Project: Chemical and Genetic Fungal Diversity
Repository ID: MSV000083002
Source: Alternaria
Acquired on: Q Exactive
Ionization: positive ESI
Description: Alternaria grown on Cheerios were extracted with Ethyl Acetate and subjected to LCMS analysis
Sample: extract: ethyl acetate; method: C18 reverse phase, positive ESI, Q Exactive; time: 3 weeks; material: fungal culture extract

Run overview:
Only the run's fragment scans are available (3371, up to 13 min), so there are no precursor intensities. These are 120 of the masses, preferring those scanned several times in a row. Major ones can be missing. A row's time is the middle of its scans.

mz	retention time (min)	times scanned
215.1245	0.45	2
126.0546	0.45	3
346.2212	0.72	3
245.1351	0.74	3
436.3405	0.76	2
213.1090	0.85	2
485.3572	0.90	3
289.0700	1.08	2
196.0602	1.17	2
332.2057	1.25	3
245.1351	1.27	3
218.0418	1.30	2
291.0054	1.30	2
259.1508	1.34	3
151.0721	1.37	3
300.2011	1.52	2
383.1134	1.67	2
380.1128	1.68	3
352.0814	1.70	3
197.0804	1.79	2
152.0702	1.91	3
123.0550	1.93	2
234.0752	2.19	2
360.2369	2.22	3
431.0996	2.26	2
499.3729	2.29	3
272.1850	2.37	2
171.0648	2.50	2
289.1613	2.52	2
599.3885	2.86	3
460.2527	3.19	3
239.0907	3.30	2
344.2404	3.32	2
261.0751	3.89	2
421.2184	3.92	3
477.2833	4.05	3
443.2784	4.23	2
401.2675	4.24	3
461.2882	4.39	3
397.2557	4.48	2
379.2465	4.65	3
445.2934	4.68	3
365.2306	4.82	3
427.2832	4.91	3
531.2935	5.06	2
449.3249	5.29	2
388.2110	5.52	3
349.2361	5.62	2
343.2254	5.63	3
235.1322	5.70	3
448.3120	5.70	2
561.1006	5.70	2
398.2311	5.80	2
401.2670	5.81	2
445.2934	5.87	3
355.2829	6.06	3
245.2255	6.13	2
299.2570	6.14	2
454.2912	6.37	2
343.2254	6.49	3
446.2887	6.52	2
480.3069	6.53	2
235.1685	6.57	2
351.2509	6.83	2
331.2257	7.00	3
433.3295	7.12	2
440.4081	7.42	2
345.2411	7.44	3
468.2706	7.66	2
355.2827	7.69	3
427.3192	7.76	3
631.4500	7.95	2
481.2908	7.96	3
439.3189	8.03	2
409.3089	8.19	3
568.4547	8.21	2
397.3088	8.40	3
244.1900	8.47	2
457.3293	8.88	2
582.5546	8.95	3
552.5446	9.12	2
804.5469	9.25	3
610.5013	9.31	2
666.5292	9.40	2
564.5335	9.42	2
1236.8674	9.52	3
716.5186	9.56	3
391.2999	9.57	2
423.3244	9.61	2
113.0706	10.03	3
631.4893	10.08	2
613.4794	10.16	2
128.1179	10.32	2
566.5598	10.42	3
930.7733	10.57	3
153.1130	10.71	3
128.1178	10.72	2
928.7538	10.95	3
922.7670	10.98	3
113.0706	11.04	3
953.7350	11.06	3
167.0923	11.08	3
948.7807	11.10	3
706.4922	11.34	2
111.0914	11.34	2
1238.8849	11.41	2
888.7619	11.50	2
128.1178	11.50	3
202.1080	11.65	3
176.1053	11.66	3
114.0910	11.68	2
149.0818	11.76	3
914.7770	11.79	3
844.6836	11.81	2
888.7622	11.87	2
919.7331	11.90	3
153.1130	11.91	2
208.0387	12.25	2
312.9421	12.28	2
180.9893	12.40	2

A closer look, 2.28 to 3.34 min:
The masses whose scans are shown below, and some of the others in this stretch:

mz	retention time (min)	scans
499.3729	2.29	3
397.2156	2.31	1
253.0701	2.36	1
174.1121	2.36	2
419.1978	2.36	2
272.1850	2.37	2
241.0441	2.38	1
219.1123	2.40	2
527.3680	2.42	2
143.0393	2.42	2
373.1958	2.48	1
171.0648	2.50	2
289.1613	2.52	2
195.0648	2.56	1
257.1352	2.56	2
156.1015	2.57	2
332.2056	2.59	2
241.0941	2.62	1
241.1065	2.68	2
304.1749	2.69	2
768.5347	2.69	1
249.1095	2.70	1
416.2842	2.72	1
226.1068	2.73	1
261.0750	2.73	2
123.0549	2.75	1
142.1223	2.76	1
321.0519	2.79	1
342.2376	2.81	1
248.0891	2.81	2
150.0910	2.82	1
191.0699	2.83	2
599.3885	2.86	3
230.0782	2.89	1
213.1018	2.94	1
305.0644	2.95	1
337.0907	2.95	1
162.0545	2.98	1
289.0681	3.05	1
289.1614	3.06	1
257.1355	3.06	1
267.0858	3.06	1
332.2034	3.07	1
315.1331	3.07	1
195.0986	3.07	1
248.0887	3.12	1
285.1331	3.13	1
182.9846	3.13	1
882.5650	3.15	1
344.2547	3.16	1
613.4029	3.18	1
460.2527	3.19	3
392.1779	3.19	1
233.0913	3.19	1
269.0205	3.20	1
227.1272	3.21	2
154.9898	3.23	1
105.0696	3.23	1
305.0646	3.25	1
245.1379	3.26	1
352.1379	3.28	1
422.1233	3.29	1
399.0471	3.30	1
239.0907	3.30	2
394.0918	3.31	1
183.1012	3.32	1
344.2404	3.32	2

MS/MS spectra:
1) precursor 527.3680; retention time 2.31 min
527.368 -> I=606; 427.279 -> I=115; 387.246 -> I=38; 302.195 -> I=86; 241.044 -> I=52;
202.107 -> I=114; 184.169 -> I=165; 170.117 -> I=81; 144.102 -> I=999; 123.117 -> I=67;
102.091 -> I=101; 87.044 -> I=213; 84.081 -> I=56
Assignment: Best ion formula, uncertain: C28H51N2O7+.
Fragment ions:
84.081 C5H10N+
87.044 C4H7O2+
102.091 C5H12NO+
123.117 C9H15+
144.102 C7H14NO2+
170.117 C9H16NO2+
184.169 C11H22NO+
202.107 C9H16NO4+
302.195 C15H28NO5+
427.279 C22H39N2O6+ loss of C6H12O
527.368 precursor

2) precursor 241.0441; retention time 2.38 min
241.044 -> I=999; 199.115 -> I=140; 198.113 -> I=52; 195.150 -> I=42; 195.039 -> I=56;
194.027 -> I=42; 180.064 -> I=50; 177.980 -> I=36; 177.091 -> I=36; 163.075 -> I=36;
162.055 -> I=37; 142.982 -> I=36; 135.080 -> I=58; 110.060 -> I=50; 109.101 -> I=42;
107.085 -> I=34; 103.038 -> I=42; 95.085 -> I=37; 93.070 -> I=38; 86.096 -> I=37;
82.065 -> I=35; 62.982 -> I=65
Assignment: Neutral losses: CH2O2 to 195.039. Low-mass fragments fit 110.060 C6H8NO+, 103.038 C4H7O3+, 82.065 C5H8N+. No formula scored well. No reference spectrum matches.

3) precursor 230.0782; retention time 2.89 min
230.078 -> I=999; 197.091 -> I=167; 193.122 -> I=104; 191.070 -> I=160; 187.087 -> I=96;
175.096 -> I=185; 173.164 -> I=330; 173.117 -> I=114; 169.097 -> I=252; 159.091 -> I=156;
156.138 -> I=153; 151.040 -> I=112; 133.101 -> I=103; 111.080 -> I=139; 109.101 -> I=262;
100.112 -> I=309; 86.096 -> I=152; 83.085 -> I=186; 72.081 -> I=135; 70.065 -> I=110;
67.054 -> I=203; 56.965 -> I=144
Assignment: Ion formula C11H13NNaO3+; adduct and structure open. Another ion of the same compound would help confirm this.

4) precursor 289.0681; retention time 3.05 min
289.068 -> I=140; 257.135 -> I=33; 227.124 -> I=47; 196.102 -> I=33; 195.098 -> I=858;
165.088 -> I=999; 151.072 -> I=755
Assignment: Best ion formula, uncertain: C13H14NaO6+. Another ion of the same compound would help confirm this.

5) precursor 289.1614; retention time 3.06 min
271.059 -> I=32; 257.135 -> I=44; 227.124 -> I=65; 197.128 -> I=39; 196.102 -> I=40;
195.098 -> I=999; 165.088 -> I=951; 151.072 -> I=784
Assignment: Tentatively COCN(CO)c1nc(N)nc(N(COC)COC)n1 (C10H20N6O4, [M+H]+).
Fragment ions:
195.098 C7H11N6O+
227.124 C8H15N6O2+ loss of C2H6O2
257.135 C9H17N6O3+ loss of CH4O
Chance of each structure for C10H20N6O4 [M+H]+:
50% COCN(CO)c1nc(N)nc(N(COC)COC)n1
13% COCNc1nc(NCOC)nc(N(CO)COC)n1
37% not listed

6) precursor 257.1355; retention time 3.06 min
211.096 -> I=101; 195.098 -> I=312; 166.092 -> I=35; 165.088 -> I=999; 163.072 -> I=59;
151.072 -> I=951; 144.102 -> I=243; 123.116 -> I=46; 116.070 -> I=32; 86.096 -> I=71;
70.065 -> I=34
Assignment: Best ion formula, uncertain: C9H17N6O3+.
Fragment ions:
86.096 C5H12N+ loss of C4H5N5O3
163.072 C6H7N6+
165.088 C6H9N6+ loss of C3H8O3
195.098 C7H11N6O+ loss of C2H6O2
Chance of each structure for C9H16N6O3 [M+H]+:
11% COCNc1nc(NCC=O)nc(NCOC)n1
5% N-[4,6-bis(methoxymethylamino)-1,3,5-triazin-2-yl]acetamide, COCNc1nc(NCOC)nc(NC(C)=O)n1
84% not listed

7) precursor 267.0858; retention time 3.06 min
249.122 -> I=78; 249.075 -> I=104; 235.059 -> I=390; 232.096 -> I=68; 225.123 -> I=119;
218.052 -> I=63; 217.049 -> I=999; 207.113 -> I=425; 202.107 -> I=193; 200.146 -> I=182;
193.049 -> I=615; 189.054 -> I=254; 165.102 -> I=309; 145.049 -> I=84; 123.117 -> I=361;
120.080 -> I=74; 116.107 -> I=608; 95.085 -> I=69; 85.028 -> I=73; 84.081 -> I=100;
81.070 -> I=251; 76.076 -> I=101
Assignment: Neutral losses: H2O to 249.075, CH4O to 235.059. Low-mass fragments fit 145.049 C6H9O4+, 120.080 C8H10N+, 116.107 C6H14NO+, 95.085 C7H11+, 85.028 C4H5O2+, 84.081 C5H10N+, 81.070 C6H9+, 76.076 C3H10NO+. No formula scored well. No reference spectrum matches.

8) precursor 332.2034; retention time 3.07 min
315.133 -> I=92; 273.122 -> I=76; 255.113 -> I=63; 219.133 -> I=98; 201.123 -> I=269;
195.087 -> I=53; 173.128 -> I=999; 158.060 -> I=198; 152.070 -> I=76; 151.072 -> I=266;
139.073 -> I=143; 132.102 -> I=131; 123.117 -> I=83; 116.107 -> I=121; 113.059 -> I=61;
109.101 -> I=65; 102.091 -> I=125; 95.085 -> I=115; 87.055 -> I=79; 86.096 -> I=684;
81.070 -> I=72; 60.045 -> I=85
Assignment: Low-mass fragments fit 173.128 C8H17N2O2+, 132.102 C6H14NO2+, 123.117 C9H15+, 116.107 C6H14NO+, 113.059 C6H9O2+, 109.101 C8H13+, 102.091 C5H12NO+, 95.085 C7H11+, 87.055 C3H7N2O+, 86.096 C5H12N+, 81.070 C6H9+, 60.045 C2H6NO+. Often a marker: 86.096 (leucine or isoleucine immonium); isomers are possible. No formula scored well. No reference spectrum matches.

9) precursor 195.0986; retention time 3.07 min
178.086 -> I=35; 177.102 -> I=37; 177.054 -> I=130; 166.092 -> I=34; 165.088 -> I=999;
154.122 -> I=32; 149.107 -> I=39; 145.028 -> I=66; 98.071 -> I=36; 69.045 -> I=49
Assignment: Best ion formula, uncertain: C7H11N6O+. Possibly formed in the source.
Fragment ions:
69.045 C3H5N2+ loss of C4H6N4O
165.088 C6H9N6+ loss of CH2O

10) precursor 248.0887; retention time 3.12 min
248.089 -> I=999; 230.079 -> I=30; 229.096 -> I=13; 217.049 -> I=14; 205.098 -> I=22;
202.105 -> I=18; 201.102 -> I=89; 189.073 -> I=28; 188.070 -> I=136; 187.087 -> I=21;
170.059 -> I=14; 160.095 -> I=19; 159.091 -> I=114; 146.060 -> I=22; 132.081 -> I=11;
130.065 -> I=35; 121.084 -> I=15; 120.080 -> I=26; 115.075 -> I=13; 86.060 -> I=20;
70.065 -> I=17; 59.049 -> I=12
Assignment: Best ion formula, uncertain: C11H15NNaO4+. A better scan would help confirm this.

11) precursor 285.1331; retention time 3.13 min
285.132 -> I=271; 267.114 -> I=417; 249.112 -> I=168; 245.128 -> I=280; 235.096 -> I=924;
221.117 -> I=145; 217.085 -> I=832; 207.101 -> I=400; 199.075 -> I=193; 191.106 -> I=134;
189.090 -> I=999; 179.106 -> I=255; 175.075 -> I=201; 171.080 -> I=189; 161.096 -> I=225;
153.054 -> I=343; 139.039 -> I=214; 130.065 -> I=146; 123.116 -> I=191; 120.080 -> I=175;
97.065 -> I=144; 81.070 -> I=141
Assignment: Neutral losses: 2 H2O to 249.112, CH2O2 + H2O to 221.117. Low-mass fragments fit 153.054 C8H9O3+, 139.039 C7H7O3+, 130.065 C9H8N+, 123.116 C9H15+, 120.080 C8H10N+, 97.065 C6H9O+, 81.070 C6H9+. Often a marker: 120.080 (phenylalanine immonium); isomers are possible. Formula candidates: C14H21O6+ 0.25. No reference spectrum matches.

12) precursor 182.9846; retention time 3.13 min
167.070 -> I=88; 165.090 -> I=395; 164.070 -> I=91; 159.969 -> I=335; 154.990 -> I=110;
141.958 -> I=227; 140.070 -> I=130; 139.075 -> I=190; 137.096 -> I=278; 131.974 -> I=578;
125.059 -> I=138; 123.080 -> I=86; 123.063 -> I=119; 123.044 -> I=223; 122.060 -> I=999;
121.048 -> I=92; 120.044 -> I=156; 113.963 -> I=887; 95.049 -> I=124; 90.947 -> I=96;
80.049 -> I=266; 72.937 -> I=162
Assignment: Likely iron adduct ion: FeC5H7N2O2+.

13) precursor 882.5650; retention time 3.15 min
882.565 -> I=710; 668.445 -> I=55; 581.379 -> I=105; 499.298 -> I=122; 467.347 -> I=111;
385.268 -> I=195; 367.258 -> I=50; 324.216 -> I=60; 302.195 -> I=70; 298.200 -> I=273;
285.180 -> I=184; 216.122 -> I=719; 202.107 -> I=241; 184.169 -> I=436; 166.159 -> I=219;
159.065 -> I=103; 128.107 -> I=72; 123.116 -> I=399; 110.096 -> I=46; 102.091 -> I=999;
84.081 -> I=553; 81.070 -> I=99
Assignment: Low-mass fragments fit 166.159 C11H20N+, 159.065 C7H11O4+, 128.107 C7H14NO+, 123.116 C9H15+, 102.091 C5H12NO+, 84.081 C5H10N+, 81.070 C6H9+. Often a marker: 84.081 (lysine or pipecolate immonium); isomers are possible. No formula scored well. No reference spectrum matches.

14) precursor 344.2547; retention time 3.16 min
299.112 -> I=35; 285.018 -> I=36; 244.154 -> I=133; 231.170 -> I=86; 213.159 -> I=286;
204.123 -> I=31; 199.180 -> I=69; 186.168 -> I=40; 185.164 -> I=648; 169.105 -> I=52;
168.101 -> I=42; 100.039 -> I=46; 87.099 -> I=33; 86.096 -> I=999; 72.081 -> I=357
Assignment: C17H34N3O4+; most likely C17H33N3O4 as [M+H]+. No structure assigned.
Fragment ions:
72.081 C4H10N+
86.096 C5H12N+
100.039 C4H6NO2+
168.101 C9H14NO2+ loss of C8H20N2O2
185.164 C10H21N2O+ loss of C7H13NO3
199.180 C11H23N2O+ loss of C6H11NO3
213.159 C11H21N2O2+ loss of C6H13NO2
231.170 C11H23N2O3+ loss of C6H11NO
244.154 C12H22NO4+ loss of C5H12N2
Chance of each structure for C17H33N3O4 [M+H]+:
6% Val-Ile-Ile, CCC(C)C(NC(=O)C(NC(=O)C(N)C(C)C)C(C)CC)C(=O)O
4% Val-Ile-Leu, CCC(C)C(NC(=O)C(N)C(C)C)C(=O)NC(CC(C)C)C(=O)O
3% Val-Leu-Ile, CCC(C)C(NC(=O)C(CC(C)C)NC(=O)C(N)C(C)C)C(=O)O
87% not listed

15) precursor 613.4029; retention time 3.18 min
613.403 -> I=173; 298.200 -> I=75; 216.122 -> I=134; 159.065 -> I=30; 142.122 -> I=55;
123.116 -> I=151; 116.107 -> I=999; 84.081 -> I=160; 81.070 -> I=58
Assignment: Best ion formula, uncertain: C32H57N2O9+.
Fragment ions:
81.070 C6H9+
84.081 C5H10N+
116.107 C6H14NO+
123.116 C9H15+
142.122 C8H16NO+
216.122 C10H18NO4+
298.200 C16H28NO4+
613.403 precursor

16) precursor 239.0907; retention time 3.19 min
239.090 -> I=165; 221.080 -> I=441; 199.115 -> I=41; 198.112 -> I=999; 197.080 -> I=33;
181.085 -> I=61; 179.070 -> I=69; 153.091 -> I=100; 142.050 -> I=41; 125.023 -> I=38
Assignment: C12H15O5+; most likely C12H14O5 as [M+H]+. No structure assigned. Some main peaks are unassigned, so the spectrum may be mixed.

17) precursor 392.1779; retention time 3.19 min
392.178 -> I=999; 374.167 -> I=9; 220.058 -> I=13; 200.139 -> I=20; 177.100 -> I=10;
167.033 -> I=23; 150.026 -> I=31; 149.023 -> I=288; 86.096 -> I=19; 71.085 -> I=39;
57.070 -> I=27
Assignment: C17H27N3NaO6+; most likely C17H27N3O6 as [M+Na]+. No structure assigned. Another ion of the same compound would help confirm this.
Fragment ions:
57.070 C4H9+
71.085 C5H11+
86.096 C5H12N+
149.023 C8H5O3+
167.033 C8H7O4+
200.139 C9H18N3O2+ loss of C8H9NaO4
220.058 C9H11NNaO4+ loss of C8H16N2O2
392.178 precursor

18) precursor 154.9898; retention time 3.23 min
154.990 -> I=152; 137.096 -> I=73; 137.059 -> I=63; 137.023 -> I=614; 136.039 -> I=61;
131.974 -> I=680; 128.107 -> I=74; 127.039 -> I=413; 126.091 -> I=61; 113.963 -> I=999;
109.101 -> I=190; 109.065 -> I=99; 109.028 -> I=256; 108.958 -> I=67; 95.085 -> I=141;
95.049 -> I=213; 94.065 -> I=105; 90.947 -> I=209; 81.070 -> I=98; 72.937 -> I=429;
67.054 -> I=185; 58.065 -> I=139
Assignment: Likely iron adduct ion: FeC4H7N2O+.

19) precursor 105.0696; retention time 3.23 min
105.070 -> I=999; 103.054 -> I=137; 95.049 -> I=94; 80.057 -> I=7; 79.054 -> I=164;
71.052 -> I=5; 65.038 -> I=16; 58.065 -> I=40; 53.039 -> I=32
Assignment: Ion formula C8H9+; adduct and structure open.

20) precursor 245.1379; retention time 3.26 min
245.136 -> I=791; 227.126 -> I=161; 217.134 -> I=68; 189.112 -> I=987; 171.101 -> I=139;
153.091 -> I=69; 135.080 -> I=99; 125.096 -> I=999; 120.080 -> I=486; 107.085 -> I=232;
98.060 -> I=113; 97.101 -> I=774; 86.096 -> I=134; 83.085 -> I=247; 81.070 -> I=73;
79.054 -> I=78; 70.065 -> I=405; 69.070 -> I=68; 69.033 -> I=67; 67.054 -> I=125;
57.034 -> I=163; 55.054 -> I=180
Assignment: Neutral losses: C6H10O5 to 83.085. Low-mass fragments fit 171.101 C9H15O3+, 153.091 C9H13O2+, 125.096 C8H13O+, 120.080 C8H10N+, 107.085 C8H11+, 98.060 C5H8NO+, 97.101 C7H13+, 86.096 C5H12N+, 83.085 C6H11+, 81.070 C6H9+, 79.054 C6H7+, 70.065 C4H8N+, 69.070 C5H9+, 69.033 C4H5O+, 67.054 C5H7+, 57.034 C3H5O+, 55.054 C4H7+. Often a marker: 120.080 (phenylalanine immonium), 70.065 (proline immonium); isomers are possible. No formula scored well. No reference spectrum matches.

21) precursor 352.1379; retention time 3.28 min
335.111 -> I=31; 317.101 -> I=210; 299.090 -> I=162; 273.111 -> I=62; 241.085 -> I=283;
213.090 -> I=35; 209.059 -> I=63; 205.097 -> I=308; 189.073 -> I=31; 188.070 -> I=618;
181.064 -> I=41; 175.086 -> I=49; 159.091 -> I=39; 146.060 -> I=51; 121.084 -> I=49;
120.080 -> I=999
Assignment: Best ion formula, uncertain: C17H22NO7+.
Fragment ions:
181.064 C13H9O+
188.070 C11H10NO2+ loss of C6H12O5
209.059 C14H9O2+
241.085 C15H13O3+
273.111 C16H17O4+ loss of CH5NO3
299.090 C17H15O5+ loss of 2 H2O + NH3
317.101 C17H17O6+ loss of H2O + NH3

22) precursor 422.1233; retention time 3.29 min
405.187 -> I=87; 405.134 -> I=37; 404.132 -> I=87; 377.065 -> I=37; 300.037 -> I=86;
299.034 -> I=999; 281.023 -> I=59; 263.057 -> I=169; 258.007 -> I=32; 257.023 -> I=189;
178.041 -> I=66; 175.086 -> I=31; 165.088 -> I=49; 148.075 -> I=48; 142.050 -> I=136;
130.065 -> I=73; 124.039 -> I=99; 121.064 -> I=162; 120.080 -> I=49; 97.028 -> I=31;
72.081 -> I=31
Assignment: Low-mass fragments fit 142.050 C6H8NO3+, 130.065 C9H8N+, 124.039 C6H6NO2+, 121.064 C8H9O+. No formula scored well. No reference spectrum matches.

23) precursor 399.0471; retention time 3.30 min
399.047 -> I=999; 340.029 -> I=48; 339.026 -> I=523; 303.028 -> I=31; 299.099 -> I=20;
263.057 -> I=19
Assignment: C15H18Cl2N2NaO5+; most likely C15H18Cl2N2O5 as [M+Na]+. No structure assigned. Another ion of the same compound would help confirm this.
Fragment ions:
303.028 C12H13Cl2N2O3+ loss of C3H5NaO2
339.026 C13H14Cl2N2NaO3+ loss of C2H4O2
399.047 precursor

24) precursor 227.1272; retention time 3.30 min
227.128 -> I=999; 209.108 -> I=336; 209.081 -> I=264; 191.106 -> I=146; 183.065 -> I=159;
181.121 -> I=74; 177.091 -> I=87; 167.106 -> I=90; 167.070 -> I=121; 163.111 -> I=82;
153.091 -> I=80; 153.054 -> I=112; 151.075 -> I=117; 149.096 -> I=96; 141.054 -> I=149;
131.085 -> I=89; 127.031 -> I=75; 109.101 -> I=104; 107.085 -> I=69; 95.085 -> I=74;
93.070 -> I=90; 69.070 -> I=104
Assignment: Neutral losses: 2 H2O to 191.106, C2H4O2 to 167.106, CH2O2 + H2O to 163.111, C5H8O4 to 95.085. Low-mass fragments fit 167.106 C10H15O2+, 167.070 C9H11O3+, 163.111 C11H15O+, 153.091 C9H13O2+, 153.054 C8H9O3+, 149.096 C10H13O+, 141.054 C7H9O3+, 109.101 C8H13+, 107.085 C8H11+, 95.085 C7H11+, 93.070 C7H9+, 69.070 C5H9+. No formula scored well. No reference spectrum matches.

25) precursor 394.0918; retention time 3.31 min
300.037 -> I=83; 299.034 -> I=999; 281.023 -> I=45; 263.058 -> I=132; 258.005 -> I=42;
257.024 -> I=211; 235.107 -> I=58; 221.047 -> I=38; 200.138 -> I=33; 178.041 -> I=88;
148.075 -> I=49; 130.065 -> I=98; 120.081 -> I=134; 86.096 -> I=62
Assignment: Elutes with scan 23, and together they fit one molecule, C15H18Cl2N2O5, as [M+Na]+ there and [M+NH4]+ here. So this ion is probably C15H22Cl2N3O5+.
Fragment ions:
86.096 C5H12N+
120.081 C8H10N+
130.065 C9H8N+
148.075 C9H10NO+
178.041 C10H9ClN+
235.107 C12H15N2O3+ loss of C3H7Cl2NO2
257.024 C11H11Cl2N2O+ loss of C4H11NO4
263.058 C13H12ClN2O2+
281.023 C13H11Cl2N2O+
299.034 C13H13Cl2N2O2+
Chance of each structure for C15H18Cl2N2O5 [M+NH4]+:
20% CC(=O)Nc1ccc(C(O)C(COC(C)=O)NC(=O)C(Cl)Cl)cc1 (in silico)
80% not listed

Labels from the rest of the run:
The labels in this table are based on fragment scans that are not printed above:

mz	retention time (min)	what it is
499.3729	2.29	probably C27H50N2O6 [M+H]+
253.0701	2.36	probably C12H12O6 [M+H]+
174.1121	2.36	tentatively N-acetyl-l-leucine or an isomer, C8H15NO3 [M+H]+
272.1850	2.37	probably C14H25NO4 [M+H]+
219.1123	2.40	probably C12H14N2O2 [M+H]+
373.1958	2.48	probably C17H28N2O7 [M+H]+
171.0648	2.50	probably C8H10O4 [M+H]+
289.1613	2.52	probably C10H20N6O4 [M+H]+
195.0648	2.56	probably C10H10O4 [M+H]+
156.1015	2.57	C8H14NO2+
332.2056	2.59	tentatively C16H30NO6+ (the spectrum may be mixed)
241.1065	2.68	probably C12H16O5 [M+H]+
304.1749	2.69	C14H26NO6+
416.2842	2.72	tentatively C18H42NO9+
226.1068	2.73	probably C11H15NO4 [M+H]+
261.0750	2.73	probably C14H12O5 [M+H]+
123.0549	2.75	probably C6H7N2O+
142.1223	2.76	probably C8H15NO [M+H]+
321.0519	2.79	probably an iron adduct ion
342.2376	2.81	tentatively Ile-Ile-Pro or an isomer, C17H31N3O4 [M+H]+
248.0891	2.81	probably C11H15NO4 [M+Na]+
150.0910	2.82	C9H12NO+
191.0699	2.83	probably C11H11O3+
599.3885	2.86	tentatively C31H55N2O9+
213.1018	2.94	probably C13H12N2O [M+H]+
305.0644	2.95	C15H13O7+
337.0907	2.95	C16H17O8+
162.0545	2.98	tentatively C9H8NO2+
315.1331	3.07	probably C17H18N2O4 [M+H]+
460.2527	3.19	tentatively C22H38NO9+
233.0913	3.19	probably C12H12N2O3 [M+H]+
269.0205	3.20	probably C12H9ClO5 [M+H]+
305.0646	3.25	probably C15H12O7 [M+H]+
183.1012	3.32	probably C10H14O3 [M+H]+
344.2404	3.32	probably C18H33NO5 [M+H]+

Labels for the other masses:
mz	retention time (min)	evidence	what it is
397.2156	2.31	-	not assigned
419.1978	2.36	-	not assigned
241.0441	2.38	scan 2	not assigned
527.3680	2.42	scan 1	tentatively C28H51N2O7+
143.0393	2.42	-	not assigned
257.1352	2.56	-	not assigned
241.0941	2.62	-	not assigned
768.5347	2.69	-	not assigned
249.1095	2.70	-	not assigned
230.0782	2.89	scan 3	probably C11H13NNaO3+
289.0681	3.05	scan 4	tentatively C13H14NaO6+
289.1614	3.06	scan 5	tentatively COCN(CO)c1nc(N)nc(N(COC)COC)n1, C10H20N6O4 [M+H]+, usually a lab contaminant
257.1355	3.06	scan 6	tentatively C9H17N6O3+
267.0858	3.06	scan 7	not assigned
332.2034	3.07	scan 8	not assigned
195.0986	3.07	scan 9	tentatively C7H11N6O+
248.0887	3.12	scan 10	tentatively C11H15NNaO4+
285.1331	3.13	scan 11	not assigned
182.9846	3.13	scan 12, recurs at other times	probably an iron adduct ion (perhaps background, or a peak's tail)
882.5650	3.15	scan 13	not assigned
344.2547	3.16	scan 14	probably C17H33N3O4 [M+H]+
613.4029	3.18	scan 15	tentatively C32H57N2O9+
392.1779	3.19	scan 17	probably C17H27N3O6 [M+Na]+
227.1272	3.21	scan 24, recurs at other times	not assigned (perhaps background, or a peak's tail)
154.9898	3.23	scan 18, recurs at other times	probably an iron adduct ion (perhaps background, or a peak's tail)
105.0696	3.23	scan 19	probably C8H9+
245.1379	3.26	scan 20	not assigned
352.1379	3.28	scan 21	tentatively C17H22NO7+
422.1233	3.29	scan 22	not assigned
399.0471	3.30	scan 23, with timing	probably [M+Na]+ of the molecule that gives 394.0918 (C15H18Cl2N2O5)
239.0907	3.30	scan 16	probably C12H14O5 [M+H]+ (the spectrum may be mixed)
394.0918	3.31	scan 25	probably C15H18Cl2N2O5 [M+NH4]+

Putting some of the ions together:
- At 3.31 min, 2 masses probably come from one molecule, C15H18Cl2N2O5: 394.0918 [M+NH4]+ and 399.0471 [M+Na]+.